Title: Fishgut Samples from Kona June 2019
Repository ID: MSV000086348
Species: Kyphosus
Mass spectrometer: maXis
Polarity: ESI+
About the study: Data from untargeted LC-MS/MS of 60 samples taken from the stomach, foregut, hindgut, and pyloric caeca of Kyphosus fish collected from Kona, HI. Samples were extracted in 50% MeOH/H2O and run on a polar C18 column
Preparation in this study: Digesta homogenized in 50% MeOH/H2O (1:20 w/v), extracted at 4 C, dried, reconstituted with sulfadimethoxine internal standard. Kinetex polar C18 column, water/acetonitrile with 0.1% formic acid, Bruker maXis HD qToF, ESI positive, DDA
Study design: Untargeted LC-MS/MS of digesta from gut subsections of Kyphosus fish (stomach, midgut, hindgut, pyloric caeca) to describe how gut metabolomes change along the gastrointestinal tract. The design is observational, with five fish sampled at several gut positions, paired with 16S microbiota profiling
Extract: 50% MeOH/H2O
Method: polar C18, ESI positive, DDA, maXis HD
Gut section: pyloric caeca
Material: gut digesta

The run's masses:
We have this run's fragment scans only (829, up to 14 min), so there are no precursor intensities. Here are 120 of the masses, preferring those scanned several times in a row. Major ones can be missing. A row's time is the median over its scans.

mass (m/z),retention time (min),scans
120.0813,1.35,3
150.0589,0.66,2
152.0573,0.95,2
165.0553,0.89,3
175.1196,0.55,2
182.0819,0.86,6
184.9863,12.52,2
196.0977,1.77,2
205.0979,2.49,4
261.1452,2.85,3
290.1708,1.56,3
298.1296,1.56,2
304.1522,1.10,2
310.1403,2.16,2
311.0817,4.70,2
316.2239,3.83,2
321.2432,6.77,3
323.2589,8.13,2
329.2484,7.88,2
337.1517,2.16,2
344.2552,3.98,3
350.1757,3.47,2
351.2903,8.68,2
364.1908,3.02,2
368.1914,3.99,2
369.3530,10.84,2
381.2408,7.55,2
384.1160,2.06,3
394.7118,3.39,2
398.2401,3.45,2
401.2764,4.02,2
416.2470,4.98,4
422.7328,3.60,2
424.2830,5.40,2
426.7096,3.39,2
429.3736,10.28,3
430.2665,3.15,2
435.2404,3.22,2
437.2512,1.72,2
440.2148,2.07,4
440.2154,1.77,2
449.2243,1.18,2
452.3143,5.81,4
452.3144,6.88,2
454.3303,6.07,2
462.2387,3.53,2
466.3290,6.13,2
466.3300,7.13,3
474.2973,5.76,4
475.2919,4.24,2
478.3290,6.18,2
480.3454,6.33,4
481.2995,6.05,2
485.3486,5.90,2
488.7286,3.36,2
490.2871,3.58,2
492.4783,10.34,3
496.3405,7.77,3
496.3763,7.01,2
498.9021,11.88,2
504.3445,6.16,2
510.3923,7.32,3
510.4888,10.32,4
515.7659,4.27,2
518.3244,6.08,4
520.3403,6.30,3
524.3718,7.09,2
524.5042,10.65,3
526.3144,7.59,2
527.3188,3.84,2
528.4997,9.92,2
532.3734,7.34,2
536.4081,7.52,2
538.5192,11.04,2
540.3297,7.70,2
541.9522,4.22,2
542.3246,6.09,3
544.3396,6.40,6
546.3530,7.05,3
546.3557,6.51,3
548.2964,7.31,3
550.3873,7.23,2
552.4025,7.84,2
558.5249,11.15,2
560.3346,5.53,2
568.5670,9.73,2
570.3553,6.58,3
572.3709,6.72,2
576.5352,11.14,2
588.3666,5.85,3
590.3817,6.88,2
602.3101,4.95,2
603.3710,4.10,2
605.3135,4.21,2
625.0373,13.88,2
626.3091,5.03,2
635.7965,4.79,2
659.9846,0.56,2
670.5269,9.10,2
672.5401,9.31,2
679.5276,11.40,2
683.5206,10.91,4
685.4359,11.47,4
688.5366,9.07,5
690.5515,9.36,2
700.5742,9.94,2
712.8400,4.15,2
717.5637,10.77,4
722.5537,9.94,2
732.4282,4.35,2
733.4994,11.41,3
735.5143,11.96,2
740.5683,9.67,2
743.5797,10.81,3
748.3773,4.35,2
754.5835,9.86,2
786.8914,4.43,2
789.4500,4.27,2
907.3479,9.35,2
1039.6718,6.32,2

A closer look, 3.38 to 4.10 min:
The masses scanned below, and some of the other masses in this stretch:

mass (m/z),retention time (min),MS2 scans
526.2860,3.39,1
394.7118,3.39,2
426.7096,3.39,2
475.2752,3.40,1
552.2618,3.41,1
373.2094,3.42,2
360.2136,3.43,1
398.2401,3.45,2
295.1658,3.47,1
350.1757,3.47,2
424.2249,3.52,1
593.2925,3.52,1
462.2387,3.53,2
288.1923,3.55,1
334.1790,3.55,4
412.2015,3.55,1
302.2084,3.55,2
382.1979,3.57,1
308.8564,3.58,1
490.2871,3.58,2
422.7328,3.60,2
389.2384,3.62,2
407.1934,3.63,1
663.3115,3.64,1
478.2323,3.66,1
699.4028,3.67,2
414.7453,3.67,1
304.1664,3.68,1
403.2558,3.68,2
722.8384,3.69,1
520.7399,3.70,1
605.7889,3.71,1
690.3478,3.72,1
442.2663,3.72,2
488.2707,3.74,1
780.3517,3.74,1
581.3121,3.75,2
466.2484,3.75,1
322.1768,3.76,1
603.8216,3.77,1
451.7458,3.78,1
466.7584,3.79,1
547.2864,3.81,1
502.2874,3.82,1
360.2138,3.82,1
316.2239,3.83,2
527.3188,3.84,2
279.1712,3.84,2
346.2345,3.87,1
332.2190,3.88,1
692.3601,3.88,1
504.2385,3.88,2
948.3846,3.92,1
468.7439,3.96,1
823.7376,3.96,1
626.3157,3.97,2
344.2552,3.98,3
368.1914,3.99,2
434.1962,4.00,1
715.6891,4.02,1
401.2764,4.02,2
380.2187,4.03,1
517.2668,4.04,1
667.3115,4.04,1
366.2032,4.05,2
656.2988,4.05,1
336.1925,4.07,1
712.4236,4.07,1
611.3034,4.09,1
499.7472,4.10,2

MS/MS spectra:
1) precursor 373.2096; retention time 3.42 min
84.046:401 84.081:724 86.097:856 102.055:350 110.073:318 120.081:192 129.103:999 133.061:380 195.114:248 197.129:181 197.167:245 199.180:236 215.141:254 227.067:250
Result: By mass alone: 120.081 C8H10N+, 102.055 C4H8NO2+, 86.097 C5H12N+, 84.081 C5H10N+, 84.046 C4H6NO+.

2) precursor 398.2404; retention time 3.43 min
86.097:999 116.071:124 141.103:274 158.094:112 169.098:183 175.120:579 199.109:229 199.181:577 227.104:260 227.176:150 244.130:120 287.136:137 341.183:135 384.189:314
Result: By mass alone: 116.071 C5H10NO2+, 86.097 C5H12N+.

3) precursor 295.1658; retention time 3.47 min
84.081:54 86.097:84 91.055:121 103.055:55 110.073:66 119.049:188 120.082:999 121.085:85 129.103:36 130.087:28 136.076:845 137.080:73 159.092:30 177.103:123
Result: Likely H-Tyr-Ile-OH, CCC(C)C(NC(=O)C(N)Cc1ccc(O)cc1)C(=O)O or a close isomer (C15H22N2O4, [M+H]+). Confidence 0.87. Likely class: Carboxylic acids and derivatives.
Peak formulas, by exact mass:
- m/z 177.103 C10H13N2O+
- m/z 136.076 C8H10NO+
- m/z 120.082 C8H10N+
- m/z 119.049 C8H7O+
- m/z 103.055 C8H7+
- m/z 91.055 C7H7+
- m/z 86.097 C5H12N+
- m/z 84.081 C5H10N+
Structure candidates for C15H22N2O4 [M+H]+, most likely first:
- 0.15 H-Tyr-Ile-OH, CCC(C)C(NC(=O)C(N)Cc1ccc(O)cc1)C(=O)O
- 0.09 H-Tyr-Leu-OH, CC(C)CC(NC(=O)C(N)Cc1ccc(O)cc1)C(=O)O
- 0.76 not listed

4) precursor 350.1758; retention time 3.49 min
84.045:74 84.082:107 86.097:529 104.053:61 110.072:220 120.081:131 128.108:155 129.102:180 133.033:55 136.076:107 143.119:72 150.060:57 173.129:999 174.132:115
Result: C14H28N3O5S+; most likely C14H27N3O5S as [M+H]+. No structure assigned. Confidence 0.98. Likely class: Carboxylic acids and derivatives.
Peak formulas, by exact mass:
- m/z 173.129 C8H17N2O2+
- m/z 143.119 C7H15N2O+
- m/z 136.076 C8H10NO+
- m/z 133.033 C5H9O2S+
- m/z 129.102 C6H13N2O+
- m/z 128.108 C7H14NO+
- m/z 120.081 C8H10N+
- m/z 110.072 C5H8N3+
- m/z 104.053 C4H10NS+
- m/z 86.097 C5H12N+
- m/z 84.082 C5H10N+
- m/z 84.045 C4H6NO+
Structure candidates for C14H27N3O5S [M+H]+, most likely first:
- 0.06 Ser-Leu-Met, CSCCC(NC(=O)C(CC(C)C)NC(=O)C(N)CO)C(=O)O
- 0.05 Ser-Ile-Met, CCC(C)C(NC(=O)C(N)CO)C(=O)NC(CCSC)C(=O)O
- 0.89 not listed

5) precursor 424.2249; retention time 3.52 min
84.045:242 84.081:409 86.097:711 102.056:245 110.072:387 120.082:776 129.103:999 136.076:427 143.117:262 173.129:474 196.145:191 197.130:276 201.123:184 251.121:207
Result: By mass alone: 129.103 C6H13N2O+, 120.082 C8H10N+, 102.056 C4H8NO2+, 86.097 C5H12N+, 84.081 C5H10N+, 84.045 C4H6NO+.

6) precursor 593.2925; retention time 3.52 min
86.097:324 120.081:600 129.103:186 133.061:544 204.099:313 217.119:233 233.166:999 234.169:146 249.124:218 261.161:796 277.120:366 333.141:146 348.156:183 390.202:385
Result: Tentative composition C27H41N6O9+. Confidence 0.52.
Peak formulas, by exact mass:
- m/z 333.141 C12H21N4O7+
- m/z 261.161 C15H21N2O2+
- m/z 249.124 C13H17N2O3+
- m/z 233.166 C14H21N2O+
- m/z 204.099 C7H14N3O4+
- m/z 133.061 C4H9N2O3+
- m/z 129.103 C6H13N2O+
- m/z 120.081 C8H10N+
- m/z 86.097 C5H12N+
Structure candidates for C27H40N6O9 [M+H]+, most likely first:
- 0.07 CCC(C)C(NC(=O)C(Cc1ccccc1)NC(=O)C(N)CCC(=O)O)C(=O)NC(C)C(=O)NC(CC(N)=O)C(=O)O (in silico)
- 0.04 CC(C)CC(NC(=O)C(C)NC(=O)C(N)CC(N)=O)C(=O)NC(Cc1ccccc1)C(=O)NC(CCC(=O)O)C(=O)O
- 0.89 not listed

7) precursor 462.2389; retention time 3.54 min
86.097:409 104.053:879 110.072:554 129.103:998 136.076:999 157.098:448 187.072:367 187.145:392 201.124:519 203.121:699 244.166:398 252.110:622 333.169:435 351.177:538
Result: By mass alone: 110.072 C5H8N3+, 86.097 C5H12N+.

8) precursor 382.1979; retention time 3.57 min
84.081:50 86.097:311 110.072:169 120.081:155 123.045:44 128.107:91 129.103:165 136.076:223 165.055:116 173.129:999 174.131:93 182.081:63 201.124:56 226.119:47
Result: C18H28N3O6+; most likely C18H27N3O6 as [M+H]+. No structure assigned. Confidence 0.95. Likely class: Polypeptides.
Peak formulas, by exact mass:
- m/z 226.119 C10H16N3O3+
- m/z 201.124 C9H17N2O3+
- m/z 182.081 C9H12NO3+
- m/z 173.129 C8H17N2O2+
- m/z 165.055 C9H9O3+
- m/z 136.076 C8H10NO+
- m/z 129.103 C6H13N2O+
- m/z 128.107 C7H14NO+
- m/z 123.045 C7H7O2+
- m/z 120.081 C8H10N+
- m/z 110.072 C5H8N3+
- m/z 86.097 C5H12N+
- m/z 84.081 C5H10N+

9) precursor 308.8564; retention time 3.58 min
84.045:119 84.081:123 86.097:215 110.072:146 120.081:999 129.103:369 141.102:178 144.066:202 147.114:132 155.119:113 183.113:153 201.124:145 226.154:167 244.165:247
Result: By mass alone: 86.097 C5H12N+, 84.081 C5H10N+, 84.045 C4H6NO+.

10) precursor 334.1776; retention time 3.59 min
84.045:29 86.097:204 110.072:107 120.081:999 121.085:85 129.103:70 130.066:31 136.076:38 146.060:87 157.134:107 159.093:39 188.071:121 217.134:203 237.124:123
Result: Tentatively Pro-Phe-Ala, CC(NC(=O)C(Cc1ccccc1)NC(=O)C1CCCN1)C(=O)O or a related isomer (C17H23N3O4, [M+H]+). Confidence 0.51.
Peak formulas, by exact mass:
- m/z 237.124 C12H17N2O3+ (loss of C5H7NO)
- m/z 217.134 C13H17N2O+
- m/z 188.071 C11H10NO2+
- m/z 157.134 C8H17N2O+
- m/z 146.060 C9H8NO+
- m/z 129.103 C6H13N2O+
- m/z 120.081 C8H10N+
- m/z 110.072 C5H8N3+
- m/z 86.097 C5H12N+
Structure candidates for C17H23N3O4 [M+H]+, most likely first:
- 0.39 Pro-Phe-Ala, CC(NC(=O)C(Cc1ccccc1)NC(=O)C1CCCN1)C(=O)O
- 0.61 not listed

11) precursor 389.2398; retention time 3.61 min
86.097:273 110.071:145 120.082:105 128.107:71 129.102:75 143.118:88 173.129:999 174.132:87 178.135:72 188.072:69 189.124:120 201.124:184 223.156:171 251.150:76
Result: C17H33N4O6+; most likely C17H32N4O6 as [M+H]+. No structure assigned. Confidence 0.73.
Peak formulas, by exact mass:
- m/z 251.150 C11H23O6+
- m/z 201.124 C9H17N2O3+
- m/z 189.124 C8H17N2O3+
- m/z 188.072 C11H10NO2+
- m/z 178.135 C10H16N3+
- m/z 173.129 C8H17N2O2+
- m/z 143.118 C7H15N2O+
- m/z 129.102 C6H13N2O+
- m/z 128.107 C7H14NO+
- m/z 120.082 C8H10N+
- m/z 110.071 C5H8N3+
- m/z 86.097 C5H12N+

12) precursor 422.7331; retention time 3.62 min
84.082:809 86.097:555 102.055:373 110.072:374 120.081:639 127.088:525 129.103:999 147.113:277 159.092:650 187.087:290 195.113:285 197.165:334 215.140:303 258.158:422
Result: By mass alone: 159.092 C10H11N2+, 147.113 C6H15N2O2+, 127.088 C6H11N2O+, 120.081 C8H10N+, 102.055 C4H8NO2+, 86.097 C5H12N+, 84.082 C5H10N+.

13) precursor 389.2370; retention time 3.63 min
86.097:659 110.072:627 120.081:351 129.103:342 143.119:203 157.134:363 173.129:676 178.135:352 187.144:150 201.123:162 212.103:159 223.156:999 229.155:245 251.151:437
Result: C17H33N4O6+; most likely C17H32N4O6 as [M+H]+. No structure assigned. Confidence 0.73.
Peak formulas, by exact mass:
- m/z 251.151 C11H23O6+
- m/z 229.155 C11H21N2O3+
- m/z 201.123 C9H17N2O3+
- m/z 187.144 C9H19N2O2+
- m/z 178.135 C10H16N3+
- m/z 173.129 C8H17N2O2+
- m/z 157.134 C8H17N2O+
- m/z 143.119 C7H15N2O+
- m/z 129.103 C6H13N2O+
- m/z 120.081 C8H10N+
- m/z 110.072 C5H8N3+
- m/z 86.097 C5H12N+

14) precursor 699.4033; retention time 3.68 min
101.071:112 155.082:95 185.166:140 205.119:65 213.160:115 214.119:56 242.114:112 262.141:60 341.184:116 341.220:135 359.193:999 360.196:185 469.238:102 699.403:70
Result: By mass alone: 101.071 C4H9N2O+.

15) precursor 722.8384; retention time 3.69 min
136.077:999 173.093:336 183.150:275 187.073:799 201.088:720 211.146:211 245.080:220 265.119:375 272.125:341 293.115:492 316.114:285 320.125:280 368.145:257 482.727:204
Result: By mass alone: 136.077 C8H10NO+.

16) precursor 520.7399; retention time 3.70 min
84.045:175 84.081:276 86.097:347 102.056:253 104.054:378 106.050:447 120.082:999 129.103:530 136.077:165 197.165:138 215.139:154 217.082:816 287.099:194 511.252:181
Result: By mass alone: 136.077 C8H10NO+, 120.082 C8H10N+, 106.050 C3H8NO3+, 102.056 C4H8NO2+, 86.097 C5H12N+, 84.081 C5H10N+, 84.045 C4H6NO+.

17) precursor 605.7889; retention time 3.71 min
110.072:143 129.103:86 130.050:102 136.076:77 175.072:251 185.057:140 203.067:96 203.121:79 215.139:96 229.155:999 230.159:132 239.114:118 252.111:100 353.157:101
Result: By mass alone: 130.050 C5H8NO3+.

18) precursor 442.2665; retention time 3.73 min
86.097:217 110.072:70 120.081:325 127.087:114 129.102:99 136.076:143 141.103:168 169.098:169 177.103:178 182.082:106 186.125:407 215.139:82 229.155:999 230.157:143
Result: C20H36N5O6+; most likely C20H35N5O6 as [M+H]+. No structure assigned. Confidence 0.90.
Peak formulas, by exact mass:
- m/z 229.155 C11H21N2O3+
- m/z 215.139 C10H19N2O3+
- m/z 186.125 C8H16N3O2+
- m/z 182.082 C9H12NO3+
- m/z 177.103 C10H13N2O+
- m/z 169.098 C8H13N2O2+
- m/z 141.103 C7H13N2O+
- m/z 136.076 C8H10NO+
- m/z 129.102 C6H13N2O+
- m/z 127.087 C6H11N2O+
- m/z 120.081 C8H10N+
- m/z 110.072 C5H8N3+
- m/z 86.097 C5H12N+
Structure candidates for C20H35N5O6 [M+H]+, most likely first:
- 0.11 CCC(C)C(NC(=O)C1CCCN1C(=O)C(NC(=O)C(N)CC(N)=O)C(C)C)C(=O)O (in silico)
- 0.07 CC(C)CC(NC(=O)C1CCCN1C(=O)C(NC(=O)C(N)CC(N)=O)C(C)C)C(=O)O (in silico)
- 0.82 not listed

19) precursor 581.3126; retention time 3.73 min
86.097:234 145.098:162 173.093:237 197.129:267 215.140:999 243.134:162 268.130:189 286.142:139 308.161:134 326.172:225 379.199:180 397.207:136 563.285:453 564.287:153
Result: Candidate ion formulas, none certain: C23H45N6O11+, score 0.09. By mass alone: 173.093 C7H13N2O3+, 145.098 C6H13N2O2+, 86.097 C5H12N+.

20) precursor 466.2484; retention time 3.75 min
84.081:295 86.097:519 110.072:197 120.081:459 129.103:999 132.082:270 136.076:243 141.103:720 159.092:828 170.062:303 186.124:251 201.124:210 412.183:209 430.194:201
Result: By mass alone: 159.092 C10H11N2+, 132.082 C9H10N+, 120.081 C8H10N+, 110.072 C5H8N3+, 86.097 C5H12N+, 84.081 C5H10N+.

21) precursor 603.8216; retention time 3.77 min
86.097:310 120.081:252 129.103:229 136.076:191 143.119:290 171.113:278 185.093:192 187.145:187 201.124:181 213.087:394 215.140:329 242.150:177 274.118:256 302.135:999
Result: By mass alone: 143.119 C7H15N2O+, 120.081 C8H10N+, 86.097 C5H12N+.

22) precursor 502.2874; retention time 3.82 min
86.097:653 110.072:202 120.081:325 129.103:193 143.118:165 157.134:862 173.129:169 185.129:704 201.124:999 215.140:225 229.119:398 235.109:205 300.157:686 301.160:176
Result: C22H40N5O8+; most likely C22H39N5O8 as [M+H]+. No structure assigned. Confidence 0.87.
Peak formulas, by exact mass:
- m/z 300.157 C13H22N3O5+
- m/z 235.109 C12H15N2O3+
- m/z 229.119 C10H17N2O4+
- m/z 215.140 C10H19N2O3+
- m/z 201.124 C9H17N2O3+
- m/z 185.129 C9H17N2O2+
- m/z 173.129 C8H17N2O2+
- m/z 157.134 C8H17N2O+
- m/z 143.118 C7H15N2O+
- m/z 129.103 C6H13N2O+
- m/z 120.081 C8H10N+
- m/z 110.072 C5H8N3+
- m/z 86.097 C5H12N+

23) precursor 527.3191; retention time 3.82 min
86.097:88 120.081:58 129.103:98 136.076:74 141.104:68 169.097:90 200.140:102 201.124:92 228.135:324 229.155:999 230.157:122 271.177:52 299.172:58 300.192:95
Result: C24H43N6O7+; most likely C24H42N6O7 as [M+H]+. No structure assigned. Confidence 0.82.
Peak formulas, by exact mass:
- m/z 299.172 C13H23N4O4+
- m/z 271.177 C12H23N4O3+
- m/z 229.155 C11H21N2O3+
- m/z 228.135 C10H18N3O3+
- m/z 201.124 C9H17N2O3+
- m/z 200.140 C9H18N3O2+
- m/z 169.097 C8H13N2O2+
- m/z 141.104 C7H13N2O+
- m/z 136.076 C8H10NO+
- m/z 129.103 C6H13N2O+
- m/z 120.081 C8H10N+
- m/z 86.097 C5H12N+

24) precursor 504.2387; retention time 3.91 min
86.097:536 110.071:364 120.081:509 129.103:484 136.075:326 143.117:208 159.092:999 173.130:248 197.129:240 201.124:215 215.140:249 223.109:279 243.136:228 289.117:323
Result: By mass alone: 159.092 C10H11N2+, 129.103 C6H13N2O+, 120.081 C8H10N+, 110.071 C5H8N3+, 86.097 C5H12N+.

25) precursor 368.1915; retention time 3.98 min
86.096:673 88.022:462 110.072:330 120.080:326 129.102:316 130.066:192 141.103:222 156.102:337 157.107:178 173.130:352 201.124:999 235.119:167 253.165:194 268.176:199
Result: By mass alone: 130.066 C9H8N+, 86.096 C5H12N+.

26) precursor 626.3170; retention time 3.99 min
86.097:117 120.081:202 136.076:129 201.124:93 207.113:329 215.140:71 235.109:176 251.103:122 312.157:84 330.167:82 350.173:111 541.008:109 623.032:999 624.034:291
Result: By mass alone: 120.081 C8H10N+, 86.097 C5H12N+.

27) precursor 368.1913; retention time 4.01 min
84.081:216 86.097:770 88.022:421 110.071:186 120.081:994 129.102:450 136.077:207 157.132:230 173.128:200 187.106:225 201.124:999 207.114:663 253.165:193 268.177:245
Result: By mass alone: 136.077 C8H10NO+, 120.081 C8H10N+, 110.071 C5H8N3+, 86.097 C5H12N+, 84.081 C5H10N+.

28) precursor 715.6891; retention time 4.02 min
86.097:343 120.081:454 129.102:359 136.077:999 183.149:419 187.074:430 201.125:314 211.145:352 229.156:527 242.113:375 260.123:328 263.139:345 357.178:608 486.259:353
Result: By mass alone: 136.077 C8H10NO+, 120.081 C8H10N+, 86.097 C5H12N+.

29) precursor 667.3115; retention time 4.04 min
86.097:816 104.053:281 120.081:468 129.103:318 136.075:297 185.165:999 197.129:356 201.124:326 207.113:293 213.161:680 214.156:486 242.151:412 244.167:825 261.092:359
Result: Tentative composition C33H43N6O9+. The call may need more than this one scan. Confidence 0.67.
Peak formulas, by exact mass:
- m/z 261.092 C18H13O2+
- m/z 244.167 C11H22N3O3+
- m/z 242.151 C11H20N3O3+
- m/z 214.156 C10H20N3O2+
- m/z 213.161 C11H21N2O2+
- m/z 207.113 C11H15N2O2+
- m/z 201.124 C9H17N2O3+
- m/z 197.129 C10H17N2O2+
- m/z 185.165 C10H21N2O+
- m/z 136.075 C6H8N4+•
- m/z 129.103 C6H13N2O+
- m/z 120.081 C8H10N+
- m/z 86.097 C5H12N+

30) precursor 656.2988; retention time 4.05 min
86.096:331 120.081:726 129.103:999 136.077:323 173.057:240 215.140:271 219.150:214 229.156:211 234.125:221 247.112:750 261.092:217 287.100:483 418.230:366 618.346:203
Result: By mass alone: 136.077 C8H10NO+, 120.081 C8H10N+, 86.096 C5H12N+.

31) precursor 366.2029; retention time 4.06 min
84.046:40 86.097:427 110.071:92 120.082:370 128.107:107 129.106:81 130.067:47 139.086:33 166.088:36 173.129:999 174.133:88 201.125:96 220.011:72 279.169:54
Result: Tentatively Ser-Leu-Phe, CC(C)CC(NC(=O)C(N)CO)C(=O)NC(Cc1ccccc1)C(=O)O or a related isomer (C18H27N3O5, [M+H]+). Confidence 0.52. Likely class: Polypeptides.
Peak formulas, by exact mass:
- m/z 201.125 C9H17N2O3+
- m/z 173.129 C8H17N2O2+
- m/z 130.067 C9H8N+
- m/z 128.107 C7H14NO+
- m/z 120.082 C8H10N+
- m/z 110.071 C5H8N3+
- m/z 86.097 C5H12N+
Structure candidates for C18H27N3O5 [M+H]+, most likely first:
- 0.26 Ser-Leu-Phe, CC(C)CC(NC(=O)C(N)CO)C(=O)NC(Cc1ccccc1)C(=O)O
- 0.07 Ser-Ile-Phe, CCC(C)C(NC(=O)C(N)CO)C(=O)NC(Cc1ccccc1)C(=O)O
- 0.67 not listed

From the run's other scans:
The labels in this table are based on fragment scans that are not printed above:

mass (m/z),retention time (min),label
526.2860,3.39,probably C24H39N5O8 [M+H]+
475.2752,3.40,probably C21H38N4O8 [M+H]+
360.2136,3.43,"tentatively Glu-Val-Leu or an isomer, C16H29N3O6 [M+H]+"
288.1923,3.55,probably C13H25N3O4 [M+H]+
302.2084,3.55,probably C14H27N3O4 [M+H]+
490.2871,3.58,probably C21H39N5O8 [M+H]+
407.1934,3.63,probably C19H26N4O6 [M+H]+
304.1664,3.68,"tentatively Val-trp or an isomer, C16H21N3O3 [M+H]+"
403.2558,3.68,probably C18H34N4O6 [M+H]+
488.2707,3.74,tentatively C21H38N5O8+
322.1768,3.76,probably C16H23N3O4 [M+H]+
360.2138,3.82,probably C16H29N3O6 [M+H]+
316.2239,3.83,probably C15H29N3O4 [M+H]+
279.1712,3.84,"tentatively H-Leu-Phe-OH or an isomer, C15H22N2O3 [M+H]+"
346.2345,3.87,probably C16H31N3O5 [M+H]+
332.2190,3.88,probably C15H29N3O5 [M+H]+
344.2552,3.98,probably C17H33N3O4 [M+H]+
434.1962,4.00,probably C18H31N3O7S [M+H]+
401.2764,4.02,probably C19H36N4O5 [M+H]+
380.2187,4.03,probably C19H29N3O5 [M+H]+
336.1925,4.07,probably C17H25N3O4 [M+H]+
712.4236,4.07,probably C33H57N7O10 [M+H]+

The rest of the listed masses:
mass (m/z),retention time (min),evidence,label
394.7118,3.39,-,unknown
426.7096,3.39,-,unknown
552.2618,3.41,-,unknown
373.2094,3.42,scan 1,unknown
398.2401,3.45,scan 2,unknown
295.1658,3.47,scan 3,"likely H-Tyr-Ile-OH or an isomer, C15H22N2O4 [M+H]+"
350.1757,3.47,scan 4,probably C14H27N3O5S [M+H]+
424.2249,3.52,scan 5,unknown
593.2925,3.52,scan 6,tentatively C27H41N6O9+
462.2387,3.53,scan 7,unknown
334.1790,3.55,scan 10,"tentatively Pro-Phe-Ala or an isomer, C17H23N3O4 [M+H]+"
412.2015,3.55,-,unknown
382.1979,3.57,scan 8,probably C18H27N3O6 [M+H]+
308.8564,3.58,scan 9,unknown
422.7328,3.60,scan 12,unknown
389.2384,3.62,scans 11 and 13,probably C17H32N4O6 [M+H]+
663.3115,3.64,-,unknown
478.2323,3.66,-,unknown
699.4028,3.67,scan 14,unknown
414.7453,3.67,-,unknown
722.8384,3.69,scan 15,unknown
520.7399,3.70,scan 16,unknown
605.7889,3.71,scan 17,unknown
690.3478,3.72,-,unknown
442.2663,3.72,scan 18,probably C20H35N5O6 [M+H]+
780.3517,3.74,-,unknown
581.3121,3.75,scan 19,unknown
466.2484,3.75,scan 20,unknown
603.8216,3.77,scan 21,unknown
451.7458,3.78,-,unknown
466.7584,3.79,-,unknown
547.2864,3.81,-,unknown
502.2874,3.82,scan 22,probably C22H39N5O8 [M+H]+
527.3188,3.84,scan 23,probably C24H42N6O7 [M+H]+
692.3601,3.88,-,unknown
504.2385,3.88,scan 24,unknown
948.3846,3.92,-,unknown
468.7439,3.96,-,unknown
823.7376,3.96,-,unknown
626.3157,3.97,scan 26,unknown
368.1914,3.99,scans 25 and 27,unknown
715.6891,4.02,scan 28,unknown
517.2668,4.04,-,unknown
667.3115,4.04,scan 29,tentatively C33H43N6O9+
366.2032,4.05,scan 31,"tentatively Ser-Leu-Phe or an isomer, C18H27N3O5 [M+H]+"
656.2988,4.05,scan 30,unknown
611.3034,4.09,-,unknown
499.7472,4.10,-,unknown